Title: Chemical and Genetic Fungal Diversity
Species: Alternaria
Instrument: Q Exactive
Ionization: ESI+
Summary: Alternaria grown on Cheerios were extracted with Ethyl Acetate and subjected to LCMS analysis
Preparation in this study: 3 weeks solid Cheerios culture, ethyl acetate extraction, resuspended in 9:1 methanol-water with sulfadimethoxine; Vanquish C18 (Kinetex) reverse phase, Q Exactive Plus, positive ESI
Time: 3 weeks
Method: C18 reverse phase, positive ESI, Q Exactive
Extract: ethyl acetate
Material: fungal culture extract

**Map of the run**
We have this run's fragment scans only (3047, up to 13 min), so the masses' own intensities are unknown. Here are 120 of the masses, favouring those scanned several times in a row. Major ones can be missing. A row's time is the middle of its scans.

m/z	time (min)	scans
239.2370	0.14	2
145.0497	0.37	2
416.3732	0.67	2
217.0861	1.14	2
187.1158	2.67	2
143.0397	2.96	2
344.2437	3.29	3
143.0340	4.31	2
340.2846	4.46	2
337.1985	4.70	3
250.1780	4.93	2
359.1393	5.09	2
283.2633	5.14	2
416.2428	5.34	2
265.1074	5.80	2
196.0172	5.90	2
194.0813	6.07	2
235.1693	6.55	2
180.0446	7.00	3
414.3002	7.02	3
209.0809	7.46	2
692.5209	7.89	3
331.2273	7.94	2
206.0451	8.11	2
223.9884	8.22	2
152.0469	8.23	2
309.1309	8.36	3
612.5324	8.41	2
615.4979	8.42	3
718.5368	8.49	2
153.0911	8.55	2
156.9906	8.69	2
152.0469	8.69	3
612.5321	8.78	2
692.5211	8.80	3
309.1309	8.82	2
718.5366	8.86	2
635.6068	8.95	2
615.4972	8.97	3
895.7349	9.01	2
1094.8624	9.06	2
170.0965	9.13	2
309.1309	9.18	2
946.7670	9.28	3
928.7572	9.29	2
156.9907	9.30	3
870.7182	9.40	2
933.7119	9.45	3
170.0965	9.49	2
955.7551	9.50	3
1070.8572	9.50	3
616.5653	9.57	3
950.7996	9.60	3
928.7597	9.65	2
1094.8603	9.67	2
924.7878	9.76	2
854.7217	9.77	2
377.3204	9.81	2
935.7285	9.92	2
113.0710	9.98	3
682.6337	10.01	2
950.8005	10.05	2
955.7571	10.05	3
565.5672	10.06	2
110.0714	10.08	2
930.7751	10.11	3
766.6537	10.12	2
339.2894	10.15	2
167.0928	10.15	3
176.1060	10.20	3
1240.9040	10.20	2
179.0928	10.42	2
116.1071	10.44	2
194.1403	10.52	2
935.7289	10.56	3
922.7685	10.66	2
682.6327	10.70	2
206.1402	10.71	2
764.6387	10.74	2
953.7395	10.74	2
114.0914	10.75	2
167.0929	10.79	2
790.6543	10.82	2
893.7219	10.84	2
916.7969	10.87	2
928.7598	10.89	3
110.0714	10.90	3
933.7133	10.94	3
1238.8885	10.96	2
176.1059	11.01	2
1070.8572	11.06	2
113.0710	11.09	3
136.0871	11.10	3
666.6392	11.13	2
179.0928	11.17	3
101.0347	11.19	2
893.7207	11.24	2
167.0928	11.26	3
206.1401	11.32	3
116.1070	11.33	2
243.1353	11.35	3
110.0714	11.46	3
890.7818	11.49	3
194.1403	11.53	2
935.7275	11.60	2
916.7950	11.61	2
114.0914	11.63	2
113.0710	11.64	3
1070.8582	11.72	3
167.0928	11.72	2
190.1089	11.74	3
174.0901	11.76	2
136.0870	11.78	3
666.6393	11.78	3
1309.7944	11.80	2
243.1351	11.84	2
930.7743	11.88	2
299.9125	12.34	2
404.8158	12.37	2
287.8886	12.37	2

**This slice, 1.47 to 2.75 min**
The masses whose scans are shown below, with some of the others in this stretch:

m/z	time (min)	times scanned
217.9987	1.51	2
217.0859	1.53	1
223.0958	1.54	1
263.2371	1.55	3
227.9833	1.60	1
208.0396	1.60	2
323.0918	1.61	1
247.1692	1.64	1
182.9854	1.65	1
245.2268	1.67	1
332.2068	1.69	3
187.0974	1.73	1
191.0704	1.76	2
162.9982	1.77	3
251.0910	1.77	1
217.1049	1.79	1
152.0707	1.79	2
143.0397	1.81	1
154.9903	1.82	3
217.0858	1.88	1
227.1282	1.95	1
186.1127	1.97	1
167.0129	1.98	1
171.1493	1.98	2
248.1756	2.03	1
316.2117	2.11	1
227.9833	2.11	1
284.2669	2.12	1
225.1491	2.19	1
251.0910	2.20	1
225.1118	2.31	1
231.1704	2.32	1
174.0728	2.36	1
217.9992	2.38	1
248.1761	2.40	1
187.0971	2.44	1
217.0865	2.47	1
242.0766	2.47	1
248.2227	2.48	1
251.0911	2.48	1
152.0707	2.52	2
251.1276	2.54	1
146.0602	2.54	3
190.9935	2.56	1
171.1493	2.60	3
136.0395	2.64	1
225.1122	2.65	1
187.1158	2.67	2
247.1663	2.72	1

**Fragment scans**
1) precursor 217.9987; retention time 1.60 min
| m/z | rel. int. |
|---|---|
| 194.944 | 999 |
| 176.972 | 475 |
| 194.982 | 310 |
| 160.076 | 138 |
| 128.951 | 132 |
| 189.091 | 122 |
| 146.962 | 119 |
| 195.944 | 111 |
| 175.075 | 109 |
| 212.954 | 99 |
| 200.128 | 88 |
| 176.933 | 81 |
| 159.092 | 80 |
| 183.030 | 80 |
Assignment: Reads as iron adduct ion (FeC5H10N2O4+). (p = 0.85)

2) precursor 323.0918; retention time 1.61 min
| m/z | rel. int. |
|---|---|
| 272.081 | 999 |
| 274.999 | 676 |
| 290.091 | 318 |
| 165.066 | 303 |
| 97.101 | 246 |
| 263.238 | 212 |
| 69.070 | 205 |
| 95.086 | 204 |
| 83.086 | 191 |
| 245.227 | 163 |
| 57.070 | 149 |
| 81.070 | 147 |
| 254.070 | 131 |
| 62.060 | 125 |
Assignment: Small ions: 97.101 C7H13+, 95.086 C7H11+, 83.086 C6H11+, 81.070 C6H9+, 69.070 C5H9+, 62.060 C2H8NO+, 57.070 C4H9+.

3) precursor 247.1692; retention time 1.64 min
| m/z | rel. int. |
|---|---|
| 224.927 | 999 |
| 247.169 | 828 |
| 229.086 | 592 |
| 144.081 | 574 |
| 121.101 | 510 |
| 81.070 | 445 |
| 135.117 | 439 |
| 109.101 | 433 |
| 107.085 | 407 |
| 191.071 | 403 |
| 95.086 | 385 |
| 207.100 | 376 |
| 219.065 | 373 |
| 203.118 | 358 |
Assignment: Best ion formula, uncertain: C16H23O2+. (p = 0.69).
Annotated peaks: 81.070: C6H9+ | 95.086: C7H11+ | 107.085: C8H11+ | 109.101: C8H13+ | 121.101: C9H13+ | 135.117: C10H15+ | 247.169: C16H23O2+ (precursor)

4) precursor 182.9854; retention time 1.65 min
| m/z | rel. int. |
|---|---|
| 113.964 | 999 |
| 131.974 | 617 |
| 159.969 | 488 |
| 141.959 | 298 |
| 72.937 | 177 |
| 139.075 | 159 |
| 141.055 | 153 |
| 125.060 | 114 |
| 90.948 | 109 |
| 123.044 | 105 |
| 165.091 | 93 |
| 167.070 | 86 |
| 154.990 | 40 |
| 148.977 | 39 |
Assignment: Likely inorganic or metal-containing ion. (p = 0.80)

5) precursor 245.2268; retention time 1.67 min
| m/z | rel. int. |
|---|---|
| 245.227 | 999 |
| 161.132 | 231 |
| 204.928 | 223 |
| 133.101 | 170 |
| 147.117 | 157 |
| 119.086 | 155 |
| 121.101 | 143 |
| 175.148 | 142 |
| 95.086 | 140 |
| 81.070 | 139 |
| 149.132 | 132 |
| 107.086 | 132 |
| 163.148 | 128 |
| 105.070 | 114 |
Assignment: Small ions: 163.148 C12H19+, 161.132 C12H17+, 149.132 C11H17+, 147.117 C11H15+, 133.101 C10H13+, 121.101 C9H13+, 119.086 C9H11+, 107.086 C8H11+, 105.070 C8H9+, 95.086 C7H11+, 81.070 C6H9+.

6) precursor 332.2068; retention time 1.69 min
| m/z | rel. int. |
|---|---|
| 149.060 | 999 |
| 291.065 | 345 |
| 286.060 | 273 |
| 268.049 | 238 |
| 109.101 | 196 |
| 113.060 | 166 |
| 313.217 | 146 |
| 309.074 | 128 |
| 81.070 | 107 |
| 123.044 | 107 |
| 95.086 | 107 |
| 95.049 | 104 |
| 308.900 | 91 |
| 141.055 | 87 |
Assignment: Likely formula C16H26O6 ([M+NH4]+, ion C16H30NO6+). A better scan would help confirm this. (p = 0.72).
Annotated peaks: 81.070: C6H9+ | 95.049: C6H7O+ | 95.086: C7H11+ | 109.101: C8H13+ | 113.060: C6H9O2+ | 123.044: C7H7O2+ | 141.055: C7H9O3+ | 149.060: C9H9O2+

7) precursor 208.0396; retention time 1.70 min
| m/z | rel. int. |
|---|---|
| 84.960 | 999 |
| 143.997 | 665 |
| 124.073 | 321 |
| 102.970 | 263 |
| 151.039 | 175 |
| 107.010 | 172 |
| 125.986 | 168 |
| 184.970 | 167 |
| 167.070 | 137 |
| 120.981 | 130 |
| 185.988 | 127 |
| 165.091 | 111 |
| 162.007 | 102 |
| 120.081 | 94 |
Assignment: Not annotated.

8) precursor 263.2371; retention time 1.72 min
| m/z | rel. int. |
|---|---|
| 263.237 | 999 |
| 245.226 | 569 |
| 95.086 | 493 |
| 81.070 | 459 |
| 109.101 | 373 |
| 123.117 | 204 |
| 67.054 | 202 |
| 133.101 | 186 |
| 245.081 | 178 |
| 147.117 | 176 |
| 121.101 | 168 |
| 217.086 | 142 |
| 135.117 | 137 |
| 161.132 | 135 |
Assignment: Composition C18H31O+; not identified further. (p = 1.00). Likely class: Fatty Acyls.
Annotated peaks: 67.054: C5H7+ | 81.070: C6H9+ | 95.086: C7H11+ | 109.101: C8H13+ | 121.101: C9H13+ | 123.117: C9H15+ | 133.101: C10H13+ | 135.117: C10H15+ | 147.117: C11H15+ | 161.132: C12H17+ | 245.226: C18H29+ (H2O lost) | 263.237: C18H31O+ (precursor)

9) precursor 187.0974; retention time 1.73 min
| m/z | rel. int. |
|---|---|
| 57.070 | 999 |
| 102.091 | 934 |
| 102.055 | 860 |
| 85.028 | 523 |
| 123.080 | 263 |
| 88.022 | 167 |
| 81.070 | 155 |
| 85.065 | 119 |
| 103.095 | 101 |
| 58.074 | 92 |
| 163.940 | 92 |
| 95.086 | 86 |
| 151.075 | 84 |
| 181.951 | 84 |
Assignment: Best ion formula, uncertain: C9H15O4+.

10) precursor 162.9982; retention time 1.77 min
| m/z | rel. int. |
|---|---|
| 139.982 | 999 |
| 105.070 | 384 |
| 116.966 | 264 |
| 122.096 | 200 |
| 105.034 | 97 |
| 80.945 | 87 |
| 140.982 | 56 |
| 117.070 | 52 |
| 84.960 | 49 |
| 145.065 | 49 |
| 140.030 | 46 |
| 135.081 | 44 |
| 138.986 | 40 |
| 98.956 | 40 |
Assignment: Likely inorganic or metal-containing ion. A better scan would help confirm this. (p = 0.78)

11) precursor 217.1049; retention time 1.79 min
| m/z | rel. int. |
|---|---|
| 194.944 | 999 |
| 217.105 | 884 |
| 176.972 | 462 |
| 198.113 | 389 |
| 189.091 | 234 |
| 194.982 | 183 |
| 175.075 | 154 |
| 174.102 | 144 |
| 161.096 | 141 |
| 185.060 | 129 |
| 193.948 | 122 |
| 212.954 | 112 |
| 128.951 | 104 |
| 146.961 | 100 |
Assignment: Best ion formula, uncertain: C8H18NaO5+. Another ion of the same compound would help confirm this. Some main peaks are unassigned, so the spectrum may be mixed.

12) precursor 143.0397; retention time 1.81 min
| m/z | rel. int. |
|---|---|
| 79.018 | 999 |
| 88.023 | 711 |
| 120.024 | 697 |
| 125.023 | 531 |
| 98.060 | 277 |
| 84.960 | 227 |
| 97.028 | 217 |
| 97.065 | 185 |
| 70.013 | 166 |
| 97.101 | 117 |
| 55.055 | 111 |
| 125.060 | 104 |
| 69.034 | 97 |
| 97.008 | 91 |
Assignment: Small ions: 98.060 C5H8NO+, 97.065 C6H9O+, 69.034 C4H5O+.

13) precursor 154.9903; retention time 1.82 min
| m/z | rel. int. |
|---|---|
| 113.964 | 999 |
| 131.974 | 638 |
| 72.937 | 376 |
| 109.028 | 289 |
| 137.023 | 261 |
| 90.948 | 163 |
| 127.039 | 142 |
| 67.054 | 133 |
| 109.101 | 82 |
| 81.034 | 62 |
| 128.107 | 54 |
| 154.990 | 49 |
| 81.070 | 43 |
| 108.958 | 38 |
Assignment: Reads as iron adduct ion (FeC4H7N2O+). (p = 0.93)

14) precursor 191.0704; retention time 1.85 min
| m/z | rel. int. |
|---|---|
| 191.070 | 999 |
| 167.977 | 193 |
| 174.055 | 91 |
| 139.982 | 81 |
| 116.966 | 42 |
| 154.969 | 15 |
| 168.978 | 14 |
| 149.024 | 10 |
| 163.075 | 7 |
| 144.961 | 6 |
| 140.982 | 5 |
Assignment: Best ion formula, uncertain: C11H11O3+. A better scan would help confirm this.

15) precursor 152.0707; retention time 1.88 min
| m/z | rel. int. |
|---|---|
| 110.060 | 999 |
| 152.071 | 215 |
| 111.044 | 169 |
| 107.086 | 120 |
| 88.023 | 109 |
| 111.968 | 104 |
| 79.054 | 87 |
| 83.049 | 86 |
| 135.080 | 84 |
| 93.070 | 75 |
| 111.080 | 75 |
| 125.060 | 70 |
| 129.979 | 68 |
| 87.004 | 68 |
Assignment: Likely formula C8H9NO2 ([M+H]+, ion C8H10NO2+). (p = 0.82).
Structure candidates for C8H9NO2 [M+H]+, most likely first: 31% Acetaminophen, CC(=O)Nc1ccc(O)cc1 | 8% 3-Acetamidophenol, CC(=O)Nc1cccc(O)c1 | 61% not listed
Annotated peaks: 79.054: C6H7+ (C2H3NO2 lost) | 83.049: C5H7O+ (C3H3NO lost) | 93.070: C7H9+ (CHNO2 lost) | 110.060: C6H8NO+ (C2H2O lost) | 111.044: C6H7O2+ (C2H3N lost) | 125.060: C7H9O2+ (HCN lost) | 152.071: C8H10NO2+ (precursor)

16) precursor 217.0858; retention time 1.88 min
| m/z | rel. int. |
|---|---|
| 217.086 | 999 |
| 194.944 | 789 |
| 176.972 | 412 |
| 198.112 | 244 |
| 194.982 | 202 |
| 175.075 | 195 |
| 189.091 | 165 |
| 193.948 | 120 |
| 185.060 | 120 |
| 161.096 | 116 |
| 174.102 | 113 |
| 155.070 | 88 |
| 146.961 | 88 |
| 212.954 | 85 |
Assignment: Composition C13H13O3+; not identified further. Another ion of the same compound would help confirm this.

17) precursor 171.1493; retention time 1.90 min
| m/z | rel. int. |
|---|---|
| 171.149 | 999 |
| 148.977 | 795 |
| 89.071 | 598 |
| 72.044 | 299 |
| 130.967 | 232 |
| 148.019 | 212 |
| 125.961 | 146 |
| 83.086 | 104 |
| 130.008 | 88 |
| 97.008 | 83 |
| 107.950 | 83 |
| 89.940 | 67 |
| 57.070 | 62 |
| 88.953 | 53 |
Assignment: Best ion formula, uncertain: C9H19N2O+.

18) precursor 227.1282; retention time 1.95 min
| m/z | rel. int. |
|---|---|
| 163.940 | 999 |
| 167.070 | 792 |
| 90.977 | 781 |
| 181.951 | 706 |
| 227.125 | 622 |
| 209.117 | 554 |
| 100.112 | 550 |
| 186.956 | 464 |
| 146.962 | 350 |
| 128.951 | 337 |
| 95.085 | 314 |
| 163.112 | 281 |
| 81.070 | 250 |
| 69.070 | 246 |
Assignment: Neutral losses: H2O to 209.117, CH2O2 + H2O to 163.112, C5H8O4 to 95.085, C6H10O4 to 81.070. Small ions: 163.112 C11H15O+, 95.085 C7H11+, 81.070 C6H9+, 69.070 C5H9+.

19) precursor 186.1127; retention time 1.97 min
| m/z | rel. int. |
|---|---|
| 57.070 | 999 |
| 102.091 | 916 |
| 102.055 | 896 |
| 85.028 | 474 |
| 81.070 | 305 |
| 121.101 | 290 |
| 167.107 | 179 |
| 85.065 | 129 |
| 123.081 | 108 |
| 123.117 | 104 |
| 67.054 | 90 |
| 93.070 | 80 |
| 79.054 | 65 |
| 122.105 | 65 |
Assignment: Likely formula C9H15NO3 ([M+H]+, ion C9H16NO3+). (p = 0.83).
Structure candidates for C9H15NO3 [M+H]+, most likely first: 7% CC(=O)CC(=O)NC(=O)CC(C)C (in silico) | 6% 2-methyl-N-(3-oxobutanoyl)butanamide, CCC(C)C(=O)NC(=O)CC(C)=O | 4% N-(3-oxobutanoyl)pentanamide, CCCCC(=O)NC(=O)CC(C)=O | 83% not listed
Annotated peaks: 57.070: C4H9+ | 67.054: C5H7+ | 79.054: C6H7+ | 81.070: C6H9+ | 85.028: C4H5O2+ | 85.065: C5H9O+ | 93.070: C7H9+ (C2H7NO3 lost) | 102.055: C4H8NO2+ (C5H8O lost) | 102.091: C5H12NO+ (C4H4O2 lost) | 123.081: C8H11O+ (CH5NO2 lost)

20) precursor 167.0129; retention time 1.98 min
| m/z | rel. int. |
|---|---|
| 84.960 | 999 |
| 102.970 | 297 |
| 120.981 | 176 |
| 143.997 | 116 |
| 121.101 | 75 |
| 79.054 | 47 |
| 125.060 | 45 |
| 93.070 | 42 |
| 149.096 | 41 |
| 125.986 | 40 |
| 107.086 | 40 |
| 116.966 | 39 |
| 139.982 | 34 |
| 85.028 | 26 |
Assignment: Likely inorganic or metal-containing ion. (p = 0.80)

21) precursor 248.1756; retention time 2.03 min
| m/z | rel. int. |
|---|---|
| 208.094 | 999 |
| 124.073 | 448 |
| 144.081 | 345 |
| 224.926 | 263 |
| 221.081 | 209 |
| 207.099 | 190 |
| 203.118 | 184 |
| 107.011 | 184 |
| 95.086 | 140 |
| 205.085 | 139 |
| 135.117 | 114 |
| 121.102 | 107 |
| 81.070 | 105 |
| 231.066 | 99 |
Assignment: Neutral losses: C2H7N to 203.118. Small ions: 144.081 C10H10N+, 135.117 C10H15+, 121.102 C9H13+, 95.086 C7H11+, 81.070 C6H9+.

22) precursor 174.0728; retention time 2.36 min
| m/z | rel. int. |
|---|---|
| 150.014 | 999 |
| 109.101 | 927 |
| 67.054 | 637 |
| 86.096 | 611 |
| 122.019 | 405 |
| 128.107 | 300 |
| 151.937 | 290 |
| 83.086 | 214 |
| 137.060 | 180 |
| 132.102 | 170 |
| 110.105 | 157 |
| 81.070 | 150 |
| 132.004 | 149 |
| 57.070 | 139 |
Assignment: Small ions: 109.101 C8H13+.

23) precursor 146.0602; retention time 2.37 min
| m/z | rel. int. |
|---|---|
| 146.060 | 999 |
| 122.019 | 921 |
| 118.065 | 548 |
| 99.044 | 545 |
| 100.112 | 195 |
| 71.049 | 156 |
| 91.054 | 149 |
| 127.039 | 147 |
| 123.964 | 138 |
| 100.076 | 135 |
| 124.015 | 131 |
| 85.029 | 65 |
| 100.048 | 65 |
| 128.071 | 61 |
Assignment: Composition C9H8NO+; not identified further. A better scan would help confirm this. Some main peaks are unassigned, so the spectrum may be mixed.

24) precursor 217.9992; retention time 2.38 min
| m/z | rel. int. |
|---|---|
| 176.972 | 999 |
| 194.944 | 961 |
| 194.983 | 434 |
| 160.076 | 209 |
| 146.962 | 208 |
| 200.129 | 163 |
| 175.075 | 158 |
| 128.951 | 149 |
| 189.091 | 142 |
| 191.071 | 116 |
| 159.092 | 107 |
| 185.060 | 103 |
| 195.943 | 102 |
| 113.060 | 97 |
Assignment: Reads as iron adduct ion (FeC5H10N2O4+). (p = 0.85)

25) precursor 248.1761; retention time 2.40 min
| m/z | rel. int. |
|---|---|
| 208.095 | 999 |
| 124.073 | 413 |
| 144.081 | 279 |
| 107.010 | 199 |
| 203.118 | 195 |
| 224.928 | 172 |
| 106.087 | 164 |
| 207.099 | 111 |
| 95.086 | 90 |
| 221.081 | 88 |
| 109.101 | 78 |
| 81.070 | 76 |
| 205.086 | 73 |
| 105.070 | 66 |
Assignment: Neutral losses: C2H7N to 203.118. Small ions: 144.081 C10H10N+, 109.101 C8H13+, 105.070 C8H9+, 95.086 C7H11+, 81.070 C6H9+.

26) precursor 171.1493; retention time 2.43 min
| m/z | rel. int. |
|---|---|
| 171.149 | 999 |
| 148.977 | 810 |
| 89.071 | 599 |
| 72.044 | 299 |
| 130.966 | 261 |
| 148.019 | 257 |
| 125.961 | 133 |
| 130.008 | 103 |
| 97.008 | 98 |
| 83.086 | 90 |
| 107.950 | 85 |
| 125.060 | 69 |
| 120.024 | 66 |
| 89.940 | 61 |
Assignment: Best ion formula, uncertain: C9H19N2O+.

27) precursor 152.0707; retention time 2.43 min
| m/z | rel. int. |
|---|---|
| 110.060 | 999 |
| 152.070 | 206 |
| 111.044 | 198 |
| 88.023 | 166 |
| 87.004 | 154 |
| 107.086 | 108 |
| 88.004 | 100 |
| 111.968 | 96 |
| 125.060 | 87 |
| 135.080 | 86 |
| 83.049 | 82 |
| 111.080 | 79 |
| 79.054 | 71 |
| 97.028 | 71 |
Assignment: Likely formula C8H9NO2 ([M+H]+, ion C8H10NO2+). (p = 0.83).
Structure candidates for C8H9NO2 [M+H]+, most likely first: 36% Acetaminophen, CC(=O)Nc1ccc(O)cc1 | 5% 3-Acetamidophenol, CC(=O)Nc1cccc(O)c1 | 59% not listed
Annotated peaks: 79.054: C6H7+ (C2H3NO2 lost) | 83.049: C5H7O+ (C3H3NO lost) | 97.028: C5H5O2+ (C3H5N lost) | 110.060: C6H8NO+ (C2H2O lost) | 111.044: C6H7O2+ (C2H3N lost) | 125.060: C7H9O2+ (HCN lost) | 152.070: C8H10NO2+ (precursor)

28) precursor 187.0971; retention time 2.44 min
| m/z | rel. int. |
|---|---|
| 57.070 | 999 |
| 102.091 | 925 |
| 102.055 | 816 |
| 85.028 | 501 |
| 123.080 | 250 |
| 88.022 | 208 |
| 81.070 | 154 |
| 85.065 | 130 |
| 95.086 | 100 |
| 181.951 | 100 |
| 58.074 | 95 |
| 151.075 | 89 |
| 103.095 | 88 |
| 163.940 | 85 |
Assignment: Best ion formula, uncertain: C9H15O4+. (p = 0.61).
Annotated peaks: 57.070: C4H9+ | 81.070: C6H9+ | 85.028: C4H5O2+ | 85.065: C5H9O+ | 95.086: C7H11+ (C2H4O4 lost) | 123.080: C8H11O+ (CH2O2 + H2O lost) | 151.075: C9H11O2+ (2 H2O lost)

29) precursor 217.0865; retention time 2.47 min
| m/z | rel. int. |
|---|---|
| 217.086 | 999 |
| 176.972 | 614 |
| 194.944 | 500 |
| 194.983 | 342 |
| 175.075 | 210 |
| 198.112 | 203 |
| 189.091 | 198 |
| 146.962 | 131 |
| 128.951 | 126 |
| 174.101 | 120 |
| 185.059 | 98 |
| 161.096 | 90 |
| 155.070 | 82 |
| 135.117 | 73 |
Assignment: Best ion formula, uncertain: C13H13O3+. Another ion of the same compound would help confirm this.

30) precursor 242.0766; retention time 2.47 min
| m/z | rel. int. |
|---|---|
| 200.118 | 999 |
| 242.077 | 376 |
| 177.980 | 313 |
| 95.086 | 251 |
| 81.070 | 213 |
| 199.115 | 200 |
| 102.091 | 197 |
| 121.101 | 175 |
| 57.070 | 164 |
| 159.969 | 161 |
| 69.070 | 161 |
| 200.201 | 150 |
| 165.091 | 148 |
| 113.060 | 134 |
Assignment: Small ions: 113.060 C6H9O2+, 57.070 C4H9+.

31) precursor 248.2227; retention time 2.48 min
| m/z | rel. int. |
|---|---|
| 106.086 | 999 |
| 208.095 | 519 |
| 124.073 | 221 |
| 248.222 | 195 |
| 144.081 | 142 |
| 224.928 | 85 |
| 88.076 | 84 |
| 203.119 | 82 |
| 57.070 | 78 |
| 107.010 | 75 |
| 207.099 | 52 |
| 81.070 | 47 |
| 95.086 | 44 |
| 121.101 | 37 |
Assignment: Likely formula C13H29NO3 ([M+H]+, ion C13H30NO3+). (p = 0.72). Likely class: Organonitrogen compounds. A better scan would help confirm this.
Annotated peaks: 57.070: C4H9+ | 81.070: C6H9+ | 88.076: C4H10NO+ | 95.086: C7H11+ | 106.086: C4H12NO2+ | 248.222: C13H30NO3+ (precursor)

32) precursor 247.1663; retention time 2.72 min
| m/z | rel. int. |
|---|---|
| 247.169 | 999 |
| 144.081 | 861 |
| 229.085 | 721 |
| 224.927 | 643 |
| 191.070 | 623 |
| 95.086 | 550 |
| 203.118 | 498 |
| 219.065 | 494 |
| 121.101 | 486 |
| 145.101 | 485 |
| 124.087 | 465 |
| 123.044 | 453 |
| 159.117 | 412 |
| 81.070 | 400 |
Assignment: Best ion formula, uncertain: C12H19N6+. The call may need more than this one scan. (p = 0.57).
Annotated peaks: 81.070: C6H9+ | 95.086: C7H11+ | 124.087: C6H10N3+ | 247.169: C12H19N6+ (precursor)

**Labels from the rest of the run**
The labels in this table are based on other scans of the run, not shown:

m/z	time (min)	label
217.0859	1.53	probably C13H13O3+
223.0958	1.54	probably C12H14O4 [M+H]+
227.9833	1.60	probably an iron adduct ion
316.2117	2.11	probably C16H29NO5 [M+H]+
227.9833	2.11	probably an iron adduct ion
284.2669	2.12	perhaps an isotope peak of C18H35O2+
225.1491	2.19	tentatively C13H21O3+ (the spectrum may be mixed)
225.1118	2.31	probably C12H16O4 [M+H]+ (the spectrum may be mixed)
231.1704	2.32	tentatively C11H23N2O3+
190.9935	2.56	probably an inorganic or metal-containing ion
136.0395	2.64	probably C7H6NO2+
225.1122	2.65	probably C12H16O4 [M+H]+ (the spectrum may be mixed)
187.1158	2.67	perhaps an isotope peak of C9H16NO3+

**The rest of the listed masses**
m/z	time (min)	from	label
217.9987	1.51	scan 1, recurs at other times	probably an iron adduct ion (perhaps background, or a peak's tail)
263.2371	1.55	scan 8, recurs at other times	C18H31O+ (perhaps background, or a peak's tail)
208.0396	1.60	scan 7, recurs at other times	unknown (perhaps background, or a peak's tail)
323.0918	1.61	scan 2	unknown
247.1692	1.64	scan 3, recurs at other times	tentatively C16H23O2+ (perhaps background, or a peak's tail)
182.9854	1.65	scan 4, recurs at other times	probably an inorganic or metal-containing ion (perhaps background, or a peak's tail)
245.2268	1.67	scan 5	unknown
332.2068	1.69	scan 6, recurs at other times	probably C16H26O6 [M+NH4]+ (perhaps background, or a peak's tail)
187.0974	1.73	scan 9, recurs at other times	tentatively C9H15O4+ (perhaps background, or a peak's tail)
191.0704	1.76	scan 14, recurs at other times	tentatively C11H11O3+ (perhaps background, or a peak's tail)
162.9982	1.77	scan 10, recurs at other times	probably an inorganic or metal-containing ion (perhaps background, or a peak's tail)
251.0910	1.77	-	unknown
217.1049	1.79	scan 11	tentatively C8H18NaO5+ (the spectrum may be mixed)
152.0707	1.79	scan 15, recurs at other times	probably C8H9NO2 [M+H]+ (perhaps background, or a peak's tail)
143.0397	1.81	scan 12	unknown
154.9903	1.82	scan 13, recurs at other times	probably an iron adduct ion (perhaps background, or a peak's tail)
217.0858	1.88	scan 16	probably C13H13O3+
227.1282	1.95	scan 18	unknown
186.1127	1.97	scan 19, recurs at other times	probably C9H15NO3 [M+H]+ (perhaps background, or a peak's tail)
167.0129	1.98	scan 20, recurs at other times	probably an inorganic or metal-containing ion (perhaps background, or a peak's tail)
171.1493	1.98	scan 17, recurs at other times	tentatively C9H19N2O+ (perhaps background, or a peak's tail)
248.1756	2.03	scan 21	unknown
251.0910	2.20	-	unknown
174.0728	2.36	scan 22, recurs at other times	unknown (perhaps background, or a peak's tail)
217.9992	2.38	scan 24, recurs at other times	probably an iron adduct ion (perhaps background, or a peak's tail)
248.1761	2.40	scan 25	unknown
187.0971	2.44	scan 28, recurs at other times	tentatively C9H15O4+ (perhaps background, or a peak's tail)
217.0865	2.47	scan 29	tentatively C13H13O3+
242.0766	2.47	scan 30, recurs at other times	unknown (perhaps background, or a peak's tail)
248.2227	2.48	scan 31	probably C13H29NO3 [M+H]+
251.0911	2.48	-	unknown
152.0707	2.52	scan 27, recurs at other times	probably C8H9NO2 [M+H]+ (perhaps background, or a peak's tail)
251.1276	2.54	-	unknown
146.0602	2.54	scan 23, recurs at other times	probably C9H8NO+ (the spectrum may be mixed) (perhaps background, or a peak's tail)
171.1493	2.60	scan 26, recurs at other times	tentatively C9H19N2O+ (perhaps background, or a peak's tail)
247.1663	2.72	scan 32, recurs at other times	tentatively C12H19N6+ (perhaps background, or a peak's tail)